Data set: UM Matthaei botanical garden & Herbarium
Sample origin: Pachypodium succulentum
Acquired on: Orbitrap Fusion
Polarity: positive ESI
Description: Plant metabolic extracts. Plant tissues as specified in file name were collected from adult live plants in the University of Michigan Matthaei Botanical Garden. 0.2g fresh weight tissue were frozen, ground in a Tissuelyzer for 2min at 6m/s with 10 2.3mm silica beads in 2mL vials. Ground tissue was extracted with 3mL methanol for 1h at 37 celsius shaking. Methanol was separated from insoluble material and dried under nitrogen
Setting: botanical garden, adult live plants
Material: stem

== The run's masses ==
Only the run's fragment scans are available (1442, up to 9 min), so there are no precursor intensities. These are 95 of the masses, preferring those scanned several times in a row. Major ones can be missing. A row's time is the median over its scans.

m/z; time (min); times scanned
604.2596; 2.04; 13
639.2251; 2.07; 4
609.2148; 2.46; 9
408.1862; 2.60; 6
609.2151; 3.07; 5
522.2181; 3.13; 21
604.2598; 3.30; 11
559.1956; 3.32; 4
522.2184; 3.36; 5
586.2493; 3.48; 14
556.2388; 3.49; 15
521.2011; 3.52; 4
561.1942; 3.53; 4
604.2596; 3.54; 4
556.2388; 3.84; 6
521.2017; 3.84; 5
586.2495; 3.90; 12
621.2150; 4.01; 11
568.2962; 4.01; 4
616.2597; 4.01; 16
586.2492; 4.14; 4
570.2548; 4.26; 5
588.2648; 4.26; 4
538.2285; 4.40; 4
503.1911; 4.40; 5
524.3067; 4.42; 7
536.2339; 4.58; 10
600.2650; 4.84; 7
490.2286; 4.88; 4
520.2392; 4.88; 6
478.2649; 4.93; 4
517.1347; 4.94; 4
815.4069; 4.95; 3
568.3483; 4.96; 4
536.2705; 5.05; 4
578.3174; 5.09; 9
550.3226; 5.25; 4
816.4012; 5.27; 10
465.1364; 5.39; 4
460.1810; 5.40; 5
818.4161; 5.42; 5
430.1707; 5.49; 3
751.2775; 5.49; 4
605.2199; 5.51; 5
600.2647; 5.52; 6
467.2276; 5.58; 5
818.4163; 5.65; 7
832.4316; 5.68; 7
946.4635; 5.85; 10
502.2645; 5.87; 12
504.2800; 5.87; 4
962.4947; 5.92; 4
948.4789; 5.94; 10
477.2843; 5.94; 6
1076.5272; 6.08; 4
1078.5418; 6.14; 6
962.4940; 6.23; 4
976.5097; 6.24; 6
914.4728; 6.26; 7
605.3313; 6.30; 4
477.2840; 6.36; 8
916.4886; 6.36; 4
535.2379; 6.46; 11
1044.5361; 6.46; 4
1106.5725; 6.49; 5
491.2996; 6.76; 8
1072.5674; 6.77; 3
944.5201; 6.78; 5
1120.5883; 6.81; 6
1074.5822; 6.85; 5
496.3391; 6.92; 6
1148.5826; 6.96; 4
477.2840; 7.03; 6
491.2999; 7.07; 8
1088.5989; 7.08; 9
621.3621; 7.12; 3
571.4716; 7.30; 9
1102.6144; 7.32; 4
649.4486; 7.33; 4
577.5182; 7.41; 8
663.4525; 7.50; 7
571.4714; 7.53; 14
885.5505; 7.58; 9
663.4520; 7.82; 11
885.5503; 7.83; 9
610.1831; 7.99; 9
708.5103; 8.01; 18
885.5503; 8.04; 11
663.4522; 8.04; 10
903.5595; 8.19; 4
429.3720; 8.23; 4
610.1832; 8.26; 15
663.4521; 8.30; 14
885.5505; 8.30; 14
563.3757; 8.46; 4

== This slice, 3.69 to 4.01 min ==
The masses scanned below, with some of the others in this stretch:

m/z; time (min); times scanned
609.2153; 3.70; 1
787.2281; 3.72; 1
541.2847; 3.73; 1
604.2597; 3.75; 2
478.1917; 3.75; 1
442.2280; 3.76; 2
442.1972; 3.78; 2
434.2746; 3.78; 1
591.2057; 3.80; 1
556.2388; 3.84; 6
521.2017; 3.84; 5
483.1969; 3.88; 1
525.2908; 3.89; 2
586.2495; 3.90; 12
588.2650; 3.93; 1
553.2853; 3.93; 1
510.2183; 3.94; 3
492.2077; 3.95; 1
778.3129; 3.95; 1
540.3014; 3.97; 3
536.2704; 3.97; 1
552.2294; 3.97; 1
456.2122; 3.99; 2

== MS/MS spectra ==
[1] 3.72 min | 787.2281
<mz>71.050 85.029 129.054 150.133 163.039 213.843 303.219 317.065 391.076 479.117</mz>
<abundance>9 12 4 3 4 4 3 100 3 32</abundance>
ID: Ion C34H43O21+, likely [M+H]+ of C34H42O21; structure open. Likely class: Flavonoids.
Peak assignments: 71.050 C4H7O+ | 85.029 C4H5O2+ | 317.065 C16H13O7+ | 479.117 C22H23O12+
Structure candidates for C34H42O21 [M+H]+, most likely first: COc1cc(-c2oc3cc(OC4OC(CO)C(O)C(O)C4O)cc(O)c3c(=O)c2OC2OC(COC3OC(C)C(O)C(O)C3O)C(O)C(O)C2O)ccc1O (12%) | COc1cc(-c2oc3cc(OC4OC(CO)C(O)C(O)C4O)cc(O)c3c(=O)c2OC2OC(CO)C(O)C(O)C2OC2OC(C)C(O)C(O)C2O)ccc1O (6%) | COc1cc(-c2oc3cc(OC4OC(COC5OC(C)C(O)C(O)C5O)C(O)C(O)C4O)cc(O)c3c(=O)c2OC2OC(CO)C(O)C(O)C2O)ccc1O (5%) | COc1ccc(-c2oc3cc(OC4OC(CO)C(O)C(O)C4O)cc(O)c3c(=O)c2OC2OC(COC3OC(C)C(O)C(O)C3O)C(O)C(O)C2O)cc1O (5%) | not listed (72%)

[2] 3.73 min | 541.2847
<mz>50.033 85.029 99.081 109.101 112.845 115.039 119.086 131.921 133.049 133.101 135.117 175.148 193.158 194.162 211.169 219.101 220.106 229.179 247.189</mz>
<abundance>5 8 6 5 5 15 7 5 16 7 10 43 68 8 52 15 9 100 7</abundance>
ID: Tentative composition C24H45O13+.
Peak assignments: 85.029 C4H5O2+ | 99.081 C6H11O+ | 109.101 C8H13+ | 115.039 C5H7O3+ | 119.086 C9H11+ | 133.049 C5H9O4+ | 133.101 C10H13+ | 135.117 C10H15+ | 175.148 C13H19+ | 193.158 C13H21O+ | 211.169 C13H23O2+ | 219.101 C13H15O3+ | 229.179 C13H25O3+ | 247.189 C13H27O4+

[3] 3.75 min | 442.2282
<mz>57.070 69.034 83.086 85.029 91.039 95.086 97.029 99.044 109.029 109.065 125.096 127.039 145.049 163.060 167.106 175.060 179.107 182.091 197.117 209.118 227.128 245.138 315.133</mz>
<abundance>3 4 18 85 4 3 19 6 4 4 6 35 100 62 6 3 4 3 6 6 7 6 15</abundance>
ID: Ion C18H36NO11+, likely [M+NH4]+ of C18H32O11; structure open.
Peak assignments: 83.086 C6H11+ | 85.029 C4H5O2+ | 91.039 C3H7O3+ | 97.029 C5H5O2+ | 99.044 C5H7O2+ | 125.096 C8H13O+ | 127.039 C6H7O3+ | 163.060 C6H11O5+ | 167.106 C10H15O2+ | 197.117 C11H17O3+ | 209.118 C12H17O3+ | 227.128 C12H19O4+ | 245.138 C12H21O5+

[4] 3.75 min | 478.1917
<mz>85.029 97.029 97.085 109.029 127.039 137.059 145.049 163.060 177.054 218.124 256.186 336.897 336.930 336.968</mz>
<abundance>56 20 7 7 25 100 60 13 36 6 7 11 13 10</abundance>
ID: Ion C20H32NO12+, likely [M+NH4]+ of C20H28O12; structure open.
Peak assignments: 85.029 C4H5O2+ | 97.029 C5H5O2+ | 109.029 C6H5O2+ | 127.039 C6H7O3+ | 137.059 C8H9O2+ | 163.060 C6H11O5+ | 177.054 C10H9O3+
Structure candidates for C20H28O12 [M+NH4]+, most likely first: CC(=O)c1ccc(OC2OC(COC3OC(CO)C(O)C(O)C3O)C(O)C(O)C2O)cc1 (9%) | C=Cc1ccc(OC2OC(COC3OC(CO)C(O)C(O)C3O)C(O)C(O)C2O)c(O)c1 (in silico) (3%) | not listed (88%)

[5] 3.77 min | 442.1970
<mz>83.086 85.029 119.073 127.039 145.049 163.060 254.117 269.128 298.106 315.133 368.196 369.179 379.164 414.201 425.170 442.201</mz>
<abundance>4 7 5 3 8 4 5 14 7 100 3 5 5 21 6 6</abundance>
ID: Ion C23H28N3O6+, likely [M+H]+ of C23H27N3O6; structure open.
Peak assignments: 85.029 C4H5O2+ | 163.060 C6H11O5+ | 254.117 C16H16NO2+ | 269.128 C16H17N2O2+ | 298.106 C17H16NO4+ | 315.133 C17H19N2O4+ | 369.179 C21H25N2O4+ (C2H3NO2 lost) | 379.164 C22H23N2O4+ (CH5NO2 lost) | 414.201 C22H28N3O5+ (CO lost) | 425.170 C23H25N2O6+ (NH3 lost) | 442.201 C23H28N3O6+ precursor
Structure candidates for C23H27N3O6 [M+H]+, most likely first: CC(C)C1NC(=O)C(N)Cc2ccc(O)c(c2)Oc2ccc(cc2)CC(C(=O)O)NC1=O (in silico) (17%) | not listed (83%)

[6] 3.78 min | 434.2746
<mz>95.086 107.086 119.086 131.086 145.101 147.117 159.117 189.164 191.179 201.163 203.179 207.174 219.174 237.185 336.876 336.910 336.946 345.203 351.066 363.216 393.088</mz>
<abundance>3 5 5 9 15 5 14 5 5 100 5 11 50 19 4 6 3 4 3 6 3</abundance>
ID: Ion C21H40NO8+, likely [M+NH4]+ of C21H36O8; structure open.
Peak assignments: 107.086 C8H11+ | 119.086 C9H11+ | 131.086 C10H11+ | 145.101 C11H13+ | 147.117 C11H15+ | 159.117 C12H15+ | 189.164 C14H21+ | 191.179 C14H23+ | 201.163 C15H21+ | 203.179 C15H23+ | 207.174 C14H23O+ | 219.174 C15H23O+ | 237.185 C15H25O2+ | 363.216 C21H31O5+

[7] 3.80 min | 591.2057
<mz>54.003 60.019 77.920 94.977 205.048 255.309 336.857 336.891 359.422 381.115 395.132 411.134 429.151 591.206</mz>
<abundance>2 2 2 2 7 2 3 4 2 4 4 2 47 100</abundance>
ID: Ion C27H36NaO13+, likely [M+Na]+ of C27H36O13; structure open.
Peak assignments: 205.048 C9H10NaO4+ | 381.115 C16H22NaO9+ | 429.151 C21H26NaO8+ | 591.206 C27H36NaO13+ precursor

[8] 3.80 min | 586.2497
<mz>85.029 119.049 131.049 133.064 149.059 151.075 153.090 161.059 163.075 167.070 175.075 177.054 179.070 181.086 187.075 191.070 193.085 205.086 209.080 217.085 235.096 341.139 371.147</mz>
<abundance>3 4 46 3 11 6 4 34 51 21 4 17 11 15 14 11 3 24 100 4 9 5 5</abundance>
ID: Tentatively COc1cc(C=CCO)ccc1OC(CO)C(OC1OC(CO)C(O)C(O)C1O)c1cc(OC)c(O)c(OC)c1 or a related isomer (C27H36O13, [M+NH4]+).
Peak assignments: 119.049 C8H7O+ | 131.049 C9H7O+ | 149.059 C9H9O2+ | 151.075 C9H11O2+ | 153.090 C9H13O2+ | 161.059 C10H9O2+ | 163.075 C10H11O2+ | 167.070 C9H11O3+ | 175.075 C11H11O2+ | 177.054 C10H9O3+ | 179.070 C10H11O3+ | 181.086 C10H13O3+ | 187.075 C12H11O2+ | 191.070 C11H11O3+ | 205.086 C12H13O3+ | 209.080 C11H13O4+ | 235.096 C13H15O4+
Structure candidates for C27H36O13 [M+NH4]+, most likely first: COc1cc(C=CCO)ccc1OC(CO)C(OC1OC(CO)C(O)C(O)C1O)c1cc(OC)c(O)c(OC)c1 (15%) | COc1cc(C=CCO)ccc1OC(CO)C(O)c1cc(OC)c(OC2OC(CO)C(O)C(O)C2O)c(OC)c1 (7%) | Guaiacylglycerol beta-sinapyl ether 7-O-glucoside, COc1cc(C(OC2OC(CO)C(O)C(O)C2O)C(CO)Oc2c(OC)cc(C=CCO)cc2OC)ccc1O (4%) | Citrusin B, COc1cc(C(O)C(CO)Oc2c(OC)cc(C=CCO)cc2OC)ccc1OC1OC(CO)C(O)C(O)C1O (3%) | not listed (71%)

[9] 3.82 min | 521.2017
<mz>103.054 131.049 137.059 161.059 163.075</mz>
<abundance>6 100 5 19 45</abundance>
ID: Composition C26H33O11+; not identified further.
Peak assignments: 103.054 C8H7+ | 131.049 C9H7O+ | 137.059 C8H9O2+ | 161.059 C10H9O2+ | 163.075 C10H11O2+

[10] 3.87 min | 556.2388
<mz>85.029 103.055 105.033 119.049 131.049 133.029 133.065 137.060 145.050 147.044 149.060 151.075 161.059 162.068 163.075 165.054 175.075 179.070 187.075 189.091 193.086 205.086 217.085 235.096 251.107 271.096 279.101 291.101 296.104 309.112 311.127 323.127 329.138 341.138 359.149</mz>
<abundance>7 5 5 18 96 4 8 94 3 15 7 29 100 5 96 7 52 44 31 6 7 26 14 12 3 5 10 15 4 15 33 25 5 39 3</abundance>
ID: Tentatively COc1cc(C(OC2OC(CO)C(O)C(O)C2O)C(CO)Oc2ccc(C=CCO)cc2OC)ccc1O or a related isomer (C26H34O12, [M+NH4]+).
Peak assignments: 85.029 C4H5O2+ | 103.055 C8H7+ | 105.033 C7H5O+ | 119.049 C8H7O+ | 131.049 C9H7O+ | 133.065 C9H9O+ | 137.060 C8H9O2+ | 147.044 C9H7O2+ | 149.060 C9H9O2+ | 151.075 C9H11O2+ | 161.059 C10H9O2+ | 163.075 C10H11O2+ | 165.054 C9H9O3+ | 175.075 C11H11O2+ | 179.070 C10H11O3+ | 187.075 C12H11O2+ | 189.091 C12H13O2+ | 193.086 C11H13O3+ | 205.086 C12H13O3+ | 217.085 C13H13O3+ | 235.096 C13H15O4+ | 271.096 C16H15O4+ | 279.101 C18H15O3+ | 291.101 C19H15O3+ | 329.138 C19H21O5+

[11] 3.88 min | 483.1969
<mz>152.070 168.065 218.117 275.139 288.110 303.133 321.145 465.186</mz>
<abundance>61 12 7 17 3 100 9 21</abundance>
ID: Tentative composition C22H31N2O10+. A better scan would help confirm this.
Peak assignments: 152.070 C8H10NO2+ | 168.065 C8H10NO3+ | 218.117 C13H16NO2+ | 275.139 C15H19N2O3+ | 303.133 C16H19N2O4+ | 321.145 C16H21N2O5+ | 465.186 C22H29N2O9+ (H2O lost)

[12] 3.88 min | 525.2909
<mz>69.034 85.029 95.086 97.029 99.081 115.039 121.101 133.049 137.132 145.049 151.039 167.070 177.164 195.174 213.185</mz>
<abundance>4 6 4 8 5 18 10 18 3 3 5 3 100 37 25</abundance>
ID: Composition C24H45O12+; not identified further.
Peak assignments: 85.029 C4H5O2+ | 95.086 C7H11+ | 97.029 C5H5O2+ | 99.081 C6H11O+ | 115.039 C5H7O3+ | 121.101 C9H13+ | 133.049 C5H9O4+ | 151.039 C8H7O3+ | 177.164 C13H21+ | 195.174 C13H23O+ | 213.185 C13H25O2+

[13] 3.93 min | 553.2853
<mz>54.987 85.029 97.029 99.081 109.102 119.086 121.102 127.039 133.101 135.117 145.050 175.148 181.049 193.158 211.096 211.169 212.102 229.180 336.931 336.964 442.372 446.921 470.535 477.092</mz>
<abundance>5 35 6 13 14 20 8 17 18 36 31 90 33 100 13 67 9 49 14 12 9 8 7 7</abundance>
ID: Ion C25H45O13+, likely [M+H]+ of C25H44O13; structure open.
Peak assignments: 85.029 C4H5O2+ | 97.029 C5H5O2+ | 99.081 C6H11O+ | 109.102 C8H13+ | 119.086 C9H11+ | 127.039 C6H7O3+ | 133.101 C10H13+ | 135.117 C10H15+ | 175.148 C13H19+ | 181.049 C9H9O4+ | 193.158 C13H21O+ | 211.096 C11H15O4+ | 211.169 C13H23O2+ | 229.180 C13H25O3+

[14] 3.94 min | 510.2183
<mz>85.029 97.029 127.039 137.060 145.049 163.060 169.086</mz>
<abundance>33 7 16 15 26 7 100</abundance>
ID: Tentatively COc1cc(C)cc(OC)c1OC1OC(COC2OC(CO)C(O)C(O)C2O)C(O)C(O)C1O or a related isomer (C21H32O13, [M+NH4]+).
Peak assignments: 85.029 C4H5O2+ | 97.029 C5H5O2+ | 127.039 C6H7O3+ | 137.060 C8H9O2+ | 163.060 C6H11O5+ | 169.086 C9H13O3+
Structure candidates for C21H32O13 [M+NH4]+, most likely first: COc1cc(C)cc(OC)c1OC1OC(COC2OC(CO)C(O)C(O)C2O)C(O)C(O)C1O (24%) | not listed (76%)

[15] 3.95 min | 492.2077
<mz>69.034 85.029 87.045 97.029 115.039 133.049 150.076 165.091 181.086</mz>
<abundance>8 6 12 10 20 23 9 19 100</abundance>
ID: Tentatively C=CCc1cc(OC)c(O)c(OC2OC(COC3OCC(O)(CO)C3O)C(O)C(O)C2O)c1 or a related isomer (C21H30O12, [M+NH4]+). Likely class: Organooxygen compounds.
Peak assignments: 69.034 C4H5O+ | 85.029 C4H5O2+ | 87.045 C4H7O2+ | 97.029 C5H5O2+ | 115.039 C5H7O3+ | 133.049 C5H9O4+ | 150.076 C5H12NO4+ | 165.091 C10H13O2+ | 181.086 C10H13O3+

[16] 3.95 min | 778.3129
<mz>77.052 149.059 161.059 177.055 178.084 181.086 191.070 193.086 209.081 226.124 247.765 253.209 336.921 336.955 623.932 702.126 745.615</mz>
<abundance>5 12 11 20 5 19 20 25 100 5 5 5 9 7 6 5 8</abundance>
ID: Ion C34H52NO19+, likely [M+NH4]+ of C34H48O19; structure open.
Peak assignments: 149.059 C9H9O2+ | 161.059 C10H9O2+ | 177.055 C10H9O3+ | 181.086 C10H13O3+ | 191.070 C11H11O3+ | 193.086 C11H13O3+ | 209.081 C11H13O4+

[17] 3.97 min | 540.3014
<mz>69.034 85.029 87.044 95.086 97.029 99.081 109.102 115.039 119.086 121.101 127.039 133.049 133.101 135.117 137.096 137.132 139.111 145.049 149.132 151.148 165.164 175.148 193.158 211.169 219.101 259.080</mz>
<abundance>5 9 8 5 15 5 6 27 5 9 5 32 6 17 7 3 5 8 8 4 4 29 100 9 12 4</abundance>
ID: Ion C24H46NO12+, likely [M+NH4]+ of C24H42O12; structure open.
Peak assignments: 69.034 C4H5O+ | 85.029 C4H5O2+ | 87.044 C4H7O2+ | 95.086 C7H11+ | 97.029 C5H5O2+ | 99.081 C6H11O+ | 109.102 C8H13+ | 115.039 C5H7O3+ | 119.086 C9H11+ | 121.101 C9H13+ | 127.039 C6H7O3+ | 133.049 C5H9O4+ | 133.101 C10H13+ | 135.117 C10H15+ | 137.096 C9H13O+ | 139.111 C9H15O+ | 149.132 C11H17+ | 175.148 C13H19+ | 193.158 C13H21O+ | 211.169 C13H23O2+ | 219.101 C13H15O3+

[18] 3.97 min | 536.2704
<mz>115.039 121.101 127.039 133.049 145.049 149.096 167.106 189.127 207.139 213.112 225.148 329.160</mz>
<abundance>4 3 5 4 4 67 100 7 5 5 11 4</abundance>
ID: Ion C24H42NO12+, likely [M+NH4]+ of C24H38O12; structure open.
Peak assignments: 127.039 C6H7O3+ | 133.049 C5H9O4+ | 149.096 C10H13O+ | 167.106 C10H15O2+ | 189.127 C13H17O+ | 207.139 C13H19O2+ | 213.112 C11H17O4+ | 225.148 C13H21O3+ | 329.160 C16H25O7+
Structure candidates for C24H38O12 [M+NH4]+, most likely first: CC(=O)C=CC12OC1(C)CC(OC1OC(COC3OCC(O)(CO)C3O)C(O)C(O)C1O)CC2(C)C (7%) | CC(=O)C=C=C1C(C)(C)CC(O)CC1(C)OC1OC(COC2OCC(O)(CO)C2O)C(O)C(O)C1O (5%) | not listed (88%)

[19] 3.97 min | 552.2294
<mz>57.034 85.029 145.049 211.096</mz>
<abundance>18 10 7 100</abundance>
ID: Tentative composition C23H38NO14+.
Peak assignments: 57.034 C3H5O+ | 85.029 C4H5O2+ | 211.096 C11H15O4+

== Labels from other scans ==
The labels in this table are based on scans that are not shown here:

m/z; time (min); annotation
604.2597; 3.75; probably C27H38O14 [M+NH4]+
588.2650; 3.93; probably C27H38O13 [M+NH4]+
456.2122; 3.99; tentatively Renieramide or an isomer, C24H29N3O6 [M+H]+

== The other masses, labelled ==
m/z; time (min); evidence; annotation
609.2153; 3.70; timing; probably [M+Na]+ of the molecule that gives 604.2597 (C27H38O14)
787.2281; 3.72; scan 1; probably C34H42O21 [M+H]+
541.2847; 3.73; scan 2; tentatively C24H45O13+
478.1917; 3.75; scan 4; probably C20H28O12 [M+NH4]+
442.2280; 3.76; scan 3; probably C18H32O11 [M+NH4]+
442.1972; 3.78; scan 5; probably C23H27N3O6 [M+H]+
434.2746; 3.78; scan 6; probably C21H36O8 [M+NH4]+
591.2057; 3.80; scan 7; probably C27H36O13 [M+Na]+
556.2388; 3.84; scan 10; tentatively COc1cc(C(OC2OC(CO)C(O)C(O)C2O)C(CO)Oc2ccc(C=CCO)cc2OC)ccc1O or an isomer, C26H34O12 [M+NH4]+
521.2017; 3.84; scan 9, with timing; probably [M+H-H2O]+ of the molecule that gives 556.2388 (C26H34O12)
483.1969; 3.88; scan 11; tentatively C22H31N2O10+
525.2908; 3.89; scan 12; C24H45O12+
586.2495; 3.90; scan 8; tentatively COc1cc(C=CCO)ccc1OC(CO)C(OC1OC(CO)C(O)C(O)C1O)c1cc(OC)c(O)c(OC)c1 or an isomer, C27H36O13 [M+NH4]+
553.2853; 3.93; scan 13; probably C25H44O13 [M+H]+
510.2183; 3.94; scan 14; tentatively COc1cc(C)cc(OC)c1OC1OC(COC2OC(CO)C(O)C(O)C2O)C(O)C(O)C1O or an isomer, C21H32O13 [M+NH4]+
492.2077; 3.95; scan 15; tentatively C=CCc1cc(OC)c(O)c(OC2OC(COC3OCC(O)(CO)C3O)C(O)C(O)C2O)c1 or an isomer, C21H30O12 [M+NH4]+
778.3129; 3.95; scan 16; probably C34H48O19 [M+NH4]+
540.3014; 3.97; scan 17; probably C24H42O12 [M+NH4]+
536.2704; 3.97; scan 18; probably C24H38O12 [M+NH4]+
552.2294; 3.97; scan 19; tentatively C23H38NO14+

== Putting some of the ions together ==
- At 3.75 min, 2 masses probably come from one molecule, C27H38O14: 604.2597 [M+NH4]+ and 609.2153 [M+Na]+.
- At 3.84 min, 2 masses probably come from one molecule, tentatively COc1cc(C(OC2OC(CO)C(O)C(O)C2O)C(CO)Oc2ccc(C=CCO)cc2OC)ccc1O or an isomer (C26H34O12): 556.2388 [M+NH4]+ and 521.2017 [M+H-H2O]+.